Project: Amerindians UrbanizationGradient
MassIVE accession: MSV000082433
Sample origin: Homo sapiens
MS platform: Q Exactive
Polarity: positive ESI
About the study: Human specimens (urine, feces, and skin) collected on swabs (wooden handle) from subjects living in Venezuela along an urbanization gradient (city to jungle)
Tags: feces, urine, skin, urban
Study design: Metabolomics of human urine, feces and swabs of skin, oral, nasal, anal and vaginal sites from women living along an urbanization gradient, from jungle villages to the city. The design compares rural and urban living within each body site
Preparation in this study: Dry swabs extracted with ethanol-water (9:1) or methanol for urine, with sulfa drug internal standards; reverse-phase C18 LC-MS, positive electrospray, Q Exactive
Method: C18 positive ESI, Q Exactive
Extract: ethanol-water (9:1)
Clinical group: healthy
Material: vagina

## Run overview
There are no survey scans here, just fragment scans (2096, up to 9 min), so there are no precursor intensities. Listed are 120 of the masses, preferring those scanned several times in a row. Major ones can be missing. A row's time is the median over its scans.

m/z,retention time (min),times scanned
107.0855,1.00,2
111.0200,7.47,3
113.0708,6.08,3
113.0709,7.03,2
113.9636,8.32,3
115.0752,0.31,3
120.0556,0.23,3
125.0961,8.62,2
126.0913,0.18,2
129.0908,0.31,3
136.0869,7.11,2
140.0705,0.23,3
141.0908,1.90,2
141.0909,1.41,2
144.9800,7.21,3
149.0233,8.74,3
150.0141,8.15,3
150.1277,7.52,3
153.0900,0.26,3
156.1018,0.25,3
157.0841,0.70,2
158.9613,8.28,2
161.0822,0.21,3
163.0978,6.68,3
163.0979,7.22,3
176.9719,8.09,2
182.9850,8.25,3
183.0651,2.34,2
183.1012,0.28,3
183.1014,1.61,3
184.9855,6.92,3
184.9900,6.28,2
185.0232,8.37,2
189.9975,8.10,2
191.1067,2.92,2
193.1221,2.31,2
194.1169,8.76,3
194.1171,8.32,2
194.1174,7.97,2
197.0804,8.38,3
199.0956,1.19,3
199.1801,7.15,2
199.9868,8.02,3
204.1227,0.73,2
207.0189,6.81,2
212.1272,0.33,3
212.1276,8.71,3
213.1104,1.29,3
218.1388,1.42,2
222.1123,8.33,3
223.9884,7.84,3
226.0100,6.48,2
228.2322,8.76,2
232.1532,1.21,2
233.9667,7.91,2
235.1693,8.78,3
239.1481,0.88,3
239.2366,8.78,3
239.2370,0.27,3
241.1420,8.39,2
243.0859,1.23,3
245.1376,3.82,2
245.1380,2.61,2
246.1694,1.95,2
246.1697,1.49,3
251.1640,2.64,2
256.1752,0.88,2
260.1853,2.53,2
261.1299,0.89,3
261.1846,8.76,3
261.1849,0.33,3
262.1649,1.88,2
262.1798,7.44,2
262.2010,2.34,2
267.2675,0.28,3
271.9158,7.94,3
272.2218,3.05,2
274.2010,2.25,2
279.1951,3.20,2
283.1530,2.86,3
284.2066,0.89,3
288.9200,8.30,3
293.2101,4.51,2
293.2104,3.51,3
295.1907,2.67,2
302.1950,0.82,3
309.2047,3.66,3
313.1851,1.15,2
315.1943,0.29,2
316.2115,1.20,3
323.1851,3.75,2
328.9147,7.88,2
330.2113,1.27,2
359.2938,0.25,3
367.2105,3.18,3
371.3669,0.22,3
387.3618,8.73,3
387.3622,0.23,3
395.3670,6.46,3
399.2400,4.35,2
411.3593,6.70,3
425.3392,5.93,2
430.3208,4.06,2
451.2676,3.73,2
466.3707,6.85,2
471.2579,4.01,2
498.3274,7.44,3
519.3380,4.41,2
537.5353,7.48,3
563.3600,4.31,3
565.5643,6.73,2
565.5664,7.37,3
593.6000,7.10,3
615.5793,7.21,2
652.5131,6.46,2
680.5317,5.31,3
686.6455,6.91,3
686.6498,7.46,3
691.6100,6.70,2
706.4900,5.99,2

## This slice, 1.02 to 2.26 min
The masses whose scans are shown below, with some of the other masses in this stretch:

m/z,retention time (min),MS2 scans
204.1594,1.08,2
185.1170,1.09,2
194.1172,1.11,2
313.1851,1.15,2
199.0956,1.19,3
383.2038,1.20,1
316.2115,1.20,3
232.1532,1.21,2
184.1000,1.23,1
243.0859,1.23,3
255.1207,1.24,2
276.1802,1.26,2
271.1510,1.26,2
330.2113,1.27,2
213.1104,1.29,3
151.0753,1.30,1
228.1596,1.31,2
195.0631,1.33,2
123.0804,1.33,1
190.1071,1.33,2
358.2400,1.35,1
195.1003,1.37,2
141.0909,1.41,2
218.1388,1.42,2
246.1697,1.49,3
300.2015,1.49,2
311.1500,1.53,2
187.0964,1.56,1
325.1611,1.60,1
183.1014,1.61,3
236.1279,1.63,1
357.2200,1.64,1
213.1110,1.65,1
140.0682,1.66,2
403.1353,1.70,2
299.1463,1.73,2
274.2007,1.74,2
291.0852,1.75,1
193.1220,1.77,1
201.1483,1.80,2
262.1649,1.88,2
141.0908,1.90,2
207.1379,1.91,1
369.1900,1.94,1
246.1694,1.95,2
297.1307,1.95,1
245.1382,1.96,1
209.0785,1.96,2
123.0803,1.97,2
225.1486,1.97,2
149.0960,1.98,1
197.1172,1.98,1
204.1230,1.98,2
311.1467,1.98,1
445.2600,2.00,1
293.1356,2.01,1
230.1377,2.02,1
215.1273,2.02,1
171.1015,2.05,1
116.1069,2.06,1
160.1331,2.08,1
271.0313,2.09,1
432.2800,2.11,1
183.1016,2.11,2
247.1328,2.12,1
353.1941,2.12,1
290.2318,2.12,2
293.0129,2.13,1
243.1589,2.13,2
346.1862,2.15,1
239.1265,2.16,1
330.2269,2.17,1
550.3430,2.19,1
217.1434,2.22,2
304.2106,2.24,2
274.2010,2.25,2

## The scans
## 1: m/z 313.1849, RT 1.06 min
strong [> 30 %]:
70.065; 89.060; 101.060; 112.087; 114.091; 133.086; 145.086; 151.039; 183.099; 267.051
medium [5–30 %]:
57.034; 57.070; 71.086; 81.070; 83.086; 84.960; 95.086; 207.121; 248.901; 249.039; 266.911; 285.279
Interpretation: By mass alone: 101.060 C5H9O2+, 95.086 C7H11+, 89.060 C4H9O2+, 83.086 C6H11+, 81.070 C6H9+, 71.086 C5H11+, 70.065 C4H8N+, 57.070 C4H9+, 57.034 C3H5O+. Formula: undetermined. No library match.

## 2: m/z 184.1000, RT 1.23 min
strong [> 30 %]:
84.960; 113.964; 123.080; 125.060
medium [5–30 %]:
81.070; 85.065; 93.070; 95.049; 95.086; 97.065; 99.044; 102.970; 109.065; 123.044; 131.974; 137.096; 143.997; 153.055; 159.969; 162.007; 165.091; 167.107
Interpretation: Formula: undetermined. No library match.

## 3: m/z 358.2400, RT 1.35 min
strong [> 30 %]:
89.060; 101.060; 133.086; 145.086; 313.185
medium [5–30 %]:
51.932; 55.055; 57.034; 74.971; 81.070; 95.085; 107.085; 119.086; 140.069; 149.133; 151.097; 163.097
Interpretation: By mass alone: 149.133 C11H17+, 119.086 C9H11+, 107.085 C8H11+, 95.085 C7H11+, 89.060 C4H9O2+, 81.070 C6H9+, 57.034 C3H5O+, 55.055 C4H7+. Formula: undetermined. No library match.

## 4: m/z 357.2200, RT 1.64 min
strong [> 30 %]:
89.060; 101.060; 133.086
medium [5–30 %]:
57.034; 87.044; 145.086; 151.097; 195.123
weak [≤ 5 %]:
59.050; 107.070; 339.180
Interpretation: By mass alone: 89.060 C4H9O2+, 87.044 C4H7O2+, 57.034 C3H5O+. Formula: undetermined. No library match.

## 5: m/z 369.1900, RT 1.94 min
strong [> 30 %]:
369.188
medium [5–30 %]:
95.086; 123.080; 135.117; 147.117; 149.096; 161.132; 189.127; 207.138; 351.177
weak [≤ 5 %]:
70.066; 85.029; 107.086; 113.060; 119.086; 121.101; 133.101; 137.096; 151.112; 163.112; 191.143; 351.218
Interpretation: Losses from the precursor: C6H10O5 to 207.138, C6H12O6 to 189.127. By mass alone: 161.132 C12H17+, 149.096 C10H13O+, 147.117 C11H15+, 135.117 C10H15+, 119.086 C9H11+, 107.086 C8H11+, 95.086 C7H11+, 85.029 C4H5O2+, 70.066 C4H8N+. Formula: undetermined. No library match.

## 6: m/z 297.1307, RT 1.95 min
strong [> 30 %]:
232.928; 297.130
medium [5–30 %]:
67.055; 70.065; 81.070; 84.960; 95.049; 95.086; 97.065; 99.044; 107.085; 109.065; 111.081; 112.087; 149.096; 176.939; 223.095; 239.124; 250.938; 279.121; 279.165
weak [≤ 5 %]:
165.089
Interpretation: Losses from the precursor: H2O to 279.121, C5H8O4 to 165.089. By mass alone: 112.087 C5H10N3+, 111.081 C7H11O+, 109.065 C7H9O+, 107.085 C8H11+, 99.044 C5H7O2+, 97.065 C6H9O+, 95.086 C7H11+, 95.049 C6H7O+, 81.070 C6H9+, 70.065 C4H8N+, 67.055 C5H7+. Formula: undetermined. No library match.

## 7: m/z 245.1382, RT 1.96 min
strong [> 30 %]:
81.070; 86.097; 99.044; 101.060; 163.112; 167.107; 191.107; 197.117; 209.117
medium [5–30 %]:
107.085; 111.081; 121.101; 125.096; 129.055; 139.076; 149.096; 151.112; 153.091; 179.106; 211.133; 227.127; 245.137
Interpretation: Losses from the precursor: H2O to 227.127, 2 H2O to 209.117, 3 H2O to 191.107. By mass alone: 151.112 C10H15O+, 111.081 C7H11O+, 107.085 C8H11+, 86.097 C5H12N+, 81.070 C6H9+. Formula: undetermined. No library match.

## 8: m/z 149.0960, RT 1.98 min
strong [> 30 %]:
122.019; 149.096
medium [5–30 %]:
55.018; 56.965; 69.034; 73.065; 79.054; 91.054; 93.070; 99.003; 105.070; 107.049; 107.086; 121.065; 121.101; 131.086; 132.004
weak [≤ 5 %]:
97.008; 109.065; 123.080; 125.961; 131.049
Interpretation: Ion formula C10H13O+; adduct and structure open.
Assigned peaks:
149.096 C10H13O+ (precursor)
131.086 C10H11+ (H2O lost)
121.065 C8H9O+ (C2H4 lost)
109.065 C7H9O+ (C3H4 lost)
107.086 C8H11+ (C2H2O lost)
107.049 C7H7O+ (C3H6 lost)
105.070 C8H9+ (C2H4O lost)
93.070 C7H9+ (C3H4O lost)
91.054 C7H7+ (C3H6O lost)
79.054 C6H7+ (C4H6O lost)
73.065 C4H9O+ (C6H4 lost)
69.034 C4H5O+ (C6H8 lost)
55.018 C3H3O+ (C7H10 lost)

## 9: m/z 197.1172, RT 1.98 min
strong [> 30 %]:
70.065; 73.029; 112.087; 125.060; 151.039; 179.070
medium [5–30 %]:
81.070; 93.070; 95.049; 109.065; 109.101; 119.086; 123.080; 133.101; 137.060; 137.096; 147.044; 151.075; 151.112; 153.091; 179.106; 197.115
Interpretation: Losses from the precursor: H2O to 179.106, CH2O2 to 151.112, C2H6O to 151.075, C2H4O2 to 137.096. By mass alone: 137.096 C9H13O+, 119.086 C9H11+, 109.101 C8H13+, 93.070 C7H9+, 81.070 C6H9+, 73.029 C3H5O2+. Formula: undetermined. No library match.

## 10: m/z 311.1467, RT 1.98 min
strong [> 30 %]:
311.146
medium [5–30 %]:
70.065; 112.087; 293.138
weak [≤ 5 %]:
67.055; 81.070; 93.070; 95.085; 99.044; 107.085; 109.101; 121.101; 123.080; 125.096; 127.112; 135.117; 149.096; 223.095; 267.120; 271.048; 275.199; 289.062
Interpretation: By mass alone: 149.096 C10H13O+, 135.117 C10H15+, 112.087 C5H10N3+, 109.101 C8H13+, 107.085 C8H11+, 95.085 C7H11+, 93.070 C7H9+, 81.070 C6H9+, 70.065 C4H8N+, 67.055 C5H7+. Formula: undetermined. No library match.

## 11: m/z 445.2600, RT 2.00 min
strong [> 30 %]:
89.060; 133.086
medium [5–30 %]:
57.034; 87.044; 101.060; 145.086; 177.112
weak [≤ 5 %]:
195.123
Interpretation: By mass alone: 89.060 C4H9O2+, 87.044 C4H7O2+, 57.034 C3H5O+. Formula candidates: C26H37O6+, score 0.23. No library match.

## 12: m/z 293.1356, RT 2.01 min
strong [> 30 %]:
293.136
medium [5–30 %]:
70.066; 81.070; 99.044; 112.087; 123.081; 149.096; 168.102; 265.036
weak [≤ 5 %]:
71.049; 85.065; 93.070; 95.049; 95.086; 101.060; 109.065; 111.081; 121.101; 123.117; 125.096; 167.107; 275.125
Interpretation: Losses from the precursor: H2O to 275.125. Formula candidates: C12H17N6O3+, score 0.81. Top candidate: [M+H]+ of C12H16N6O3. If C12H17N6O3+: fragment formulas: 275.125 C12H15N6O2+, 168.102 C9H14NO2+, 112.087 C5H10N3+, 111.081 C7H11O+, 109.065 C7H9O+, 101.060 C5H9O2+, 99.044 C5H7O2+, 95.086 C7H11+, 95.049 C6H7O+, 93.070 C7H9+, 85.065 C5H9O+, 81.070 C6H9+, 71.049 C4H7O+, 70.066 C4H8N+. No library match.

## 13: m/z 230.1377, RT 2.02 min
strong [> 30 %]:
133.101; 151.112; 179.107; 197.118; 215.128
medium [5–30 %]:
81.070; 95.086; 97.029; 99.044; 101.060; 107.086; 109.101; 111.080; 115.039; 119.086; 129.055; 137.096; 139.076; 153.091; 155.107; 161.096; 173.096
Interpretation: Tentative composition C11H20NO4+.
Assigned peaks:
155.107 C9H15O2+ (C2H5NO2 lost)
153.091 C9H13O2+ (C2H7NO2 lost)
151.112 C10H15O+ (CH5NO3 lost)
139.076 C8H11O2+ (C3H9NO2 lost)
137.096 C9H13O+ (C2H7NO3 lost)
129.055 C6H9O3+
119.086 C9H11+
115.039 C5H7O3+
111.080 C7H11O+
109.101 C8H13+
107.086 C8H11+
101.060 C5H9O2+
99.044 C5H7O2+
97.029 C5H5O2+
95.086 C7H11+
81.070 C6H9+

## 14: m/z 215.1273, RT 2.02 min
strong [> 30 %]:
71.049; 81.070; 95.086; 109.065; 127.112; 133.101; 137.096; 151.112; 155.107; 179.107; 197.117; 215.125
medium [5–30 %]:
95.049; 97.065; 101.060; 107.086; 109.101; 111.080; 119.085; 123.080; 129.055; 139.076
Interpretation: Losses from the precursor: H2O to 197.117, 2 H2O to 179.107, C2H4O2 to 155.107, CH2O2 + H2O to 151.112. By mass alone: 151.112 C10H15O+, 109.101 C8H13+, 109.065 C7H9O+, 107.086 C8H11+, 95.086 C7H11+, 95.049 C6H7O+, 81.070 C6H9+, 71.049 C4H7O+. Formula: undetermined. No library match.

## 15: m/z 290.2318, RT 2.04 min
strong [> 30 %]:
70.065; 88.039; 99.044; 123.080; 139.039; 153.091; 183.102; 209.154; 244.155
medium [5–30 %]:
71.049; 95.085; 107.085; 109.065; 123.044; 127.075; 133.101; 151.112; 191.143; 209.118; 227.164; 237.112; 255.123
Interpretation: Tentative composition C15H32NO4+. This scan alone may not settle the call.
Assigned peaks:
227.164 C13H23O3+
209.154 C13H21O2+
191.143 C13H19O+
153.091 C9H13O2+
151.112 C10H15O+
127.075 C7H11O2+
123.044 C7H7O2+
109.065 C7H9O+
107.085 C8H11+
99.044 C5H7O2+
95.085 C7H11+
71.049 C4H7O+

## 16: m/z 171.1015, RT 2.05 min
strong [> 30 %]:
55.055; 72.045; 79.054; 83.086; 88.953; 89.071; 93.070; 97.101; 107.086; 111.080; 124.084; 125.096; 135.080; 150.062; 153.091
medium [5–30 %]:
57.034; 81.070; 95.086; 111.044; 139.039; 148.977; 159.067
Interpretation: Ion C9H15O3+, likely [M+H]+ of C9H14O3; structure open.
Assigned peaks:
153.091 C9H13O2+ (H2O lost)
135.080 C9H11O+ (2 H2O lost)
111.080 C7H11O+ (C2H4O2 lost)
111.044 C6H7O2+ (C3H8O lost)
107.086 C8H11+ (CH2O2 + H2O lost)
97.101 C7H13+ (C2H2O3 lost)
95.086 C7H11+ (C2H4O3 lost)
93.070 C7H9+ (C2H6O3 lost)
83.086 C6H11+ (C3H4O3 lost)
81.070 C6H9+ (C3H6O3 lost)
79.054 C6H7+ (C3H8O3 lost)
57.034 C3H5O+
55.055 C4H7+

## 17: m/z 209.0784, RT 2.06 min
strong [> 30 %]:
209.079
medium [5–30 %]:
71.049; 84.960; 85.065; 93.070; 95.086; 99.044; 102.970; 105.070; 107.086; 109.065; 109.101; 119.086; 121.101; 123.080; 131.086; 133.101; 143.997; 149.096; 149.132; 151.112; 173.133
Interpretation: Tentative composition C9H14NaO4+.
Assigned peaks:
209.079 C9H14NaO4+ (precursor)
109.065 C7H9O+
107.086 C8H11+
105.070 C8H9+
99.044 C5H7O2+
95.086 C7H11+
93.070 C7H9+
85.065 C5H9O+
71.049 C4H7O+

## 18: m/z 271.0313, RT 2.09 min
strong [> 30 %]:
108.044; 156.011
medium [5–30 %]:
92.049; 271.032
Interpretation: [M+H]+ of sulfamethizole (C9H10N4O2S2); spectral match. c1(S(=O)(=O)Nc2nnc(C)s2)ccc(N)cc1 A positional isomer or stereoisomer could give the same spectrum.
Assigned peaks:
271.032 C9H11N4O2S2+ (precursor)
156.011 C6H6NO2S+ from *S(=O)(=O)c1ccc(N)cc1
108.044 C6H6NO+
92.049 C6H6N+ from *c1ccc(N)cc1

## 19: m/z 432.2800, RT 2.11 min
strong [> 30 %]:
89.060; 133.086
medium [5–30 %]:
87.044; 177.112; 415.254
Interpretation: [M+NH4]+ of C18H38O10, probably Nonaethylene glycol, OCCOCCOCCOCCOCCOCCOCCOCCOCCO. Class: Organooxygen compounds.
Structure candidates for C18H38O10 [M+NH4]+, most likely first:
0.88 Nonaethylene glycol, OCCOCCOCCOCCOCCOCCOCCOCCOCCO
0.12 something else
Assigned peaks:
415.254 C18H39O10+ (NH3 lost)
177.112 C8H17O4+ from *CCOCCOCCOCCO
89.060 C4H9O2+ from *CCOCCO
87.044 C4H7O2+

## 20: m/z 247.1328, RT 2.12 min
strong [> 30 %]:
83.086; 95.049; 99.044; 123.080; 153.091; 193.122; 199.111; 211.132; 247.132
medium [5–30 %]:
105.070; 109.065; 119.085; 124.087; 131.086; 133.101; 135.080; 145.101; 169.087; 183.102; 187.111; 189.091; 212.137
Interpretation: Ion formula C15H19O3+; adduct and structure open.
Assigned peaks:
247.132 C15H19O3+ (precursor)
199.111 C14H15O+ (CH4O2 lost)
193.122 C12H17O2+ (C3H2O lost)
189.091 C12H13O2+ (C3H6O lost)
187.111 C13H15O+ (C2H4O2 lost)
183.102 C10H15O3+ (C5H4 lost)
169.087 C9H13O3+ (C6H6 lost)
153.091 C9H13O2+ (C6H6O lost)
145.101 C11H13+
135.080 C9H11O+
131.086 C10H11+
119.085 C9H11+
109.065 C7H9O+
105.070 C8H9+
99.044 C5H7O2+
95.049 C6H7O+
83.086 C6H11+

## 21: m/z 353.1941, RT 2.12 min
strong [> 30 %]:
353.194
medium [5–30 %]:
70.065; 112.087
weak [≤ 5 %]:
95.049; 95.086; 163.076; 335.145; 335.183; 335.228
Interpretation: By mass alone: 112.087 C5H10N3+, 70.065 C4H8N+. Formula candidates: C15H25N6O4+, score 0.38. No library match.

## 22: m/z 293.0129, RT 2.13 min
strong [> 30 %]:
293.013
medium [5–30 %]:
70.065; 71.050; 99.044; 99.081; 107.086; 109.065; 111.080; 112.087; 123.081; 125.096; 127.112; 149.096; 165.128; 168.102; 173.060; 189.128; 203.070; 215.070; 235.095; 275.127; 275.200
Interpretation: Appears at about the same time as scan 18, and together they fit one molecule, C9H10N4O2S2, as [M+H]+ there and [M+Na]+ here. The ion is then C9H10N4NaO2S2+.

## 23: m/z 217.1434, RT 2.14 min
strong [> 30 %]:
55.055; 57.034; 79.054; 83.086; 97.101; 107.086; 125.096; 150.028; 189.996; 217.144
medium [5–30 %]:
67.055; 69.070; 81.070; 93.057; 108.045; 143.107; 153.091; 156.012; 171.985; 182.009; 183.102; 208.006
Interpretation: A weak lead: MG 8:0;O, C11H22O5, [M+H-H2O]+.
Assigned peaks:
217.144 C11H21O4+ (precursor)
183.102 C10H15O3+
153.091 C9H13O2+
143.107 C8H15O2+ (C3H6O2 lost)
107.086 C8H11+
97.101 C7H13+
83.086 C6H11+
81.070 C6H9+
79.054 C6H7+
69.070 C5H9+
67.055 C5H7+
57.034 C3H5O+
55.055 C4H7+

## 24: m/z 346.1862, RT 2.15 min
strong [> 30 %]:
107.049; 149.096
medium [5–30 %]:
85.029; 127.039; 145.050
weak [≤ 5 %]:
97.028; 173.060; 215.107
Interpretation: [M+NH4]+ of C16H24O7; probably Rhododendrin, CC(CCc1ccc(O)cc1)OC1OC(CO)C(O)C(O)C1O or a near isomer. Class: Fatty Acyls.
Assigned peaks:
215.107 C14H15O2+
173.060 C11H9O2+
149.096 C10H13O+
145.050 C6H9O4+
127.039 C6H7O3+
107.049 C7H7O+
97.028 C5H5O2+
85.029 C4H5O2+

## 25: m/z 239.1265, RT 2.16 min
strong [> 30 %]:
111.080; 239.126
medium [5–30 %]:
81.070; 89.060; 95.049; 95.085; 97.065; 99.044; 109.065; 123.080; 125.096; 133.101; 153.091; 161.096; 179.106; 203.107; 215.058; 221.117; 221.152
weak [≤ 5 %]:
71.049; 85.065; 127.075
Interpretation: Losses from the precursor: H2O to 221.117, 2 H2O to 203.107, C2H4O2 to 179.106. Formula candidates: C13H19O4+, score 0.84. Top candidate: [M+H]+ of C13H18O4. If C13H19O4+: assigned product ions: 221.117 C13H17O3+, 203.107 C13H15O2+, 179.106 C11H15O2+, 161.096 C11H13O+, 153.091 C9H13O2+, 127.075 C7H11O2+, 111.080 C7H11O+, 109.065 C7H9O+, 99.044 C5H7O2+, 97.065 C6H9O+, 95.085 C7H11+, 95.049 C6H7O+, 89.060 C4H9O2+, 85.065 C5H9O+, 81.070 C6H9+, 71.049 C4H7O+. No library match. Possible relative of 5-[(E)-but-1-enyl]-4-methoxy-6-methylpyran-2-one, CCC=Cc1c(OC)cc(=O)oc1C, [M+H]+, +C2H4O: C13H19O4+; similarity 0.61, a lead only.

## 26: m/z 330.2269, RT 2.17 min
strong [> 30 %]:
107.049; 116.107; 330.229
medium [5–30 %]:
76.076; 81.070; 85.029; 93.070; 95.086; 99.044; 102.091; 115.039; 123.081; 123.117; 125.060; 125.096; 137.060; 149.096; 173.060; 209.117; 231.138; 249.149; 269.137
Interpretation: Tentative composition C17H32NO5+.
Assigned peaks:
330.229 C17H32NO5+ (precursor)
249.149 C15H21O3+
231.138 C15H19O2+
173.060 C11H9O2+
149.096 C10H13O+
137.060 C8H9O2+
125.060 C7H9O2+
123.117 C9H15+
116.107 C6H14NO+
115.039 C5H7O3+
107.049 C7H7O+
102.091 C5H12NO+
99.044 C5H7O2+
95.086 C7H11+
93.070 C7H9+
85.029 C4H5O2+
81.070 C6H9+
76.076 C3H10NO+

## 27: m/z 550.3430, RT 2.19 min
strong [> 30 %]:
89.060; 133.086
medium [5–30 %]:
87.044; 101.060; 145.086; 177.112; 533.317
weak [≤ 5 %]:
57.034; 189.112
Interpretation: Tentatively OCCOCCOCCOCC(COCCOCCO)(COCCOCCO)COCCOCCO or a related isomer (C23H48O13, [M+NH4]+).
Assigned peaks:
533.317 C23H49O13+ (NH3 lost)
189.112 C9H17O4+
177.112 C8H17O4+
145.086 C7H13O3+
101.060 C5H9O2+
89.060 C4H9O2+
87.044 C4H7O2+
57.034 C3H5O+

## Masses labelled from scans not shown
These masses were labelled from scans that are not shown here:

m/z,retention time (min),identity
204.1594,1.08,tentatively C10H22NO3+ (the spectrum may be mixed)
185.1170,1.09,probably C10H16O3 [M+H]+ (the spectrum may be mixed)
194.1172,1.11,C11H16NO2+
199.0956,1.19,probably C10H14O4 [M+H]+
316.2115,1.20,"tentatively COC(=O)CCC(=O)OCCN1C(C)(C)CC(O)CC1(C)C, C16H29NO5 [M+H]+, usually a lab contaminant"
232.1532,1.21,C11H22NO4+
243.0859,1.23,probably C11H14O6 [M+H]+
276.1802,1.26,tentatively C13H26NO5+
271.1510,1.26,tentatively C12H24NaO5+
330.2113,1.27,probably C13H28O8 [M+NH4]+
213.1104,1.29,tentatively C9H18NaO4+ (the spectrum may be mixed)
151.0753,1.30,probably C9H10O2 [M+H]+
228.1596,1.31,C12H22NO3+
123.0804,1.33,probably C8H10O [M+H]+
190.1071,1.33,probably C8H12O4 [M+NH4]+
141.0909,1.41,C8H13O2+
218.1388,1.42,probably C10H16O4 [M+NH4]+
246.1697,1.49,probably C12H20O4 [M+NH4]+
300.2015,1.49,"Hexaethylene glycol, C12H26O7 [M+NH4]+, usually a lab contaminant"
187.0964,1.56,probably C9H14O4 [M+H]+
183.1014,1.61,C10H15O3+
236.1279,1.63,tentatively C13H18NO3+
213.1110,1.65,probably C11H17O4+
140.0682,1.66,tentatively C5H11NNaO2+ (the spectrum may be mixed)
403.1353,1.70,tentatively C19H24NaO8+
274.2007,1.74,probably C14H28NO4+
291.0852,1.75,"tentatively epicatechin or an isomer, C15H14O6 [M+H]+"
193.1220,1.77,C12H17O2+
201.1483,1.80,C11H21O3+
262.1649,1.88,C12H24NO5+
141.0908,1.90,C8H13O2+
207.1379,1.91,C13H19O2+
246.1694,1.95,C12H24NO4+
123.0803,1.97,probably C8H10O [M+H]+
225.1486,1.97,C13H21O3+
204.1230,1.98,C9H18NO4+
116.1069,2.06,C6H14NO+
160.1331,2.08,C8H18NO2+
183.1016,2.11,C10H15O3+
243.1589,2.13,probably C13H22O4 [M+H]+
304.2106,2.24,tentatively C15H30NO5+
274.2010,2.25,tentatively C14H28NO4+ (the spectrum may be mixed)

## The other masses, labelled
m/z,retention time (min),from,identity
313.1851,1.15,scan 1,no label
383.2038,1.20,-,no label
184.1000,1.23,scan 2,no label
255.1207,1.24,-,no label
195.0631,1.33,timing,probably [M+Na]+ of the molecule that gives 190.1071 (C8H12O4)
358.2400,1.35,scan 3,no label
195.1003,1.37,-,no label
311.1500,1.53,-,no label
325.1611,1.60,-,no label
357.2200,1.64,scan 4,no label
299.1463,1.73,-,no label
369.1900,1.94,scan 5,no label
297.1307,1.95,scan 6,no label
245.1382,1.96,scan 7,no label
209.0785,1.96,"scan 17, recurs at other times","tentatively C9H14NaO4+ (perhaps background, or a peak's tail)"
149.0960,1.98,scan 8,C10H13O+
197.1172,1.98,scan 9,no label
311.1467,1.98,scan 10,no label
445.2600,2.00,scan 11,no label
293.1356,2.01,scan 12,no label
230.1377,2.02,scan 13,tentatively C11H20NO4+
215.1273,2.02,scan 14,no label
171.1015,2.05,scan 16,probably C9H14O3 [M+H]+
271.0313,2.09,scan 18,"putatively sulfamethizole, C9H10N4O2S2 [M+H]+, often an added standard"
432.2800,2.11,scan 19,"likely Nonaethylene glycol, C18H38O10 [M+NH4]+, usually a lab contaminant"
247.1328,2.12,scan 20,C15H19O3+
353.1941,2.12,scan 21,no label
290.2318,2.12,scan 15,tentatively C15H32NO4+
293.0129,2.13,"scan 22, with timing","probably [M+Na]+ of the molecule that gives 271.0313 (putatively sulfamethizole), often an added standard"
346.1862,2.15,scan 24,"likely Rhododendrin or an isomer, C16H24O7 [M+NH4]+"
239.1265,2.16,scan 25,no label
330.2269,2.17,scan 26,tentatively C17H32NO5+
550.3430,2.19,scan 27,"tentatively OCCOCCOCCOCC(COCCOCCO)(COCCOCCO)COCCOCCO or an isomer, C23H48O13 [M+NH4]+, usually a lab contaminant"
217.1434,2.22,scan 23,"tentatively MG 8:0;O, C11H22O5 [M+H-H2O]+"

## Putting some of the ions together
- At 1.33 min, 2 masses probably come from one molecule, C8H12O4: 190.1071 [M+NH4]+ and 195.0631 [M+Na]+.
- At 2.09 min, 2 masses probably come from one molecule, putatively sulfamethizole (C9H10N4O2S2), often an added standard: 271.0313 [M+H]+ and 293.0129 [M+Na]+.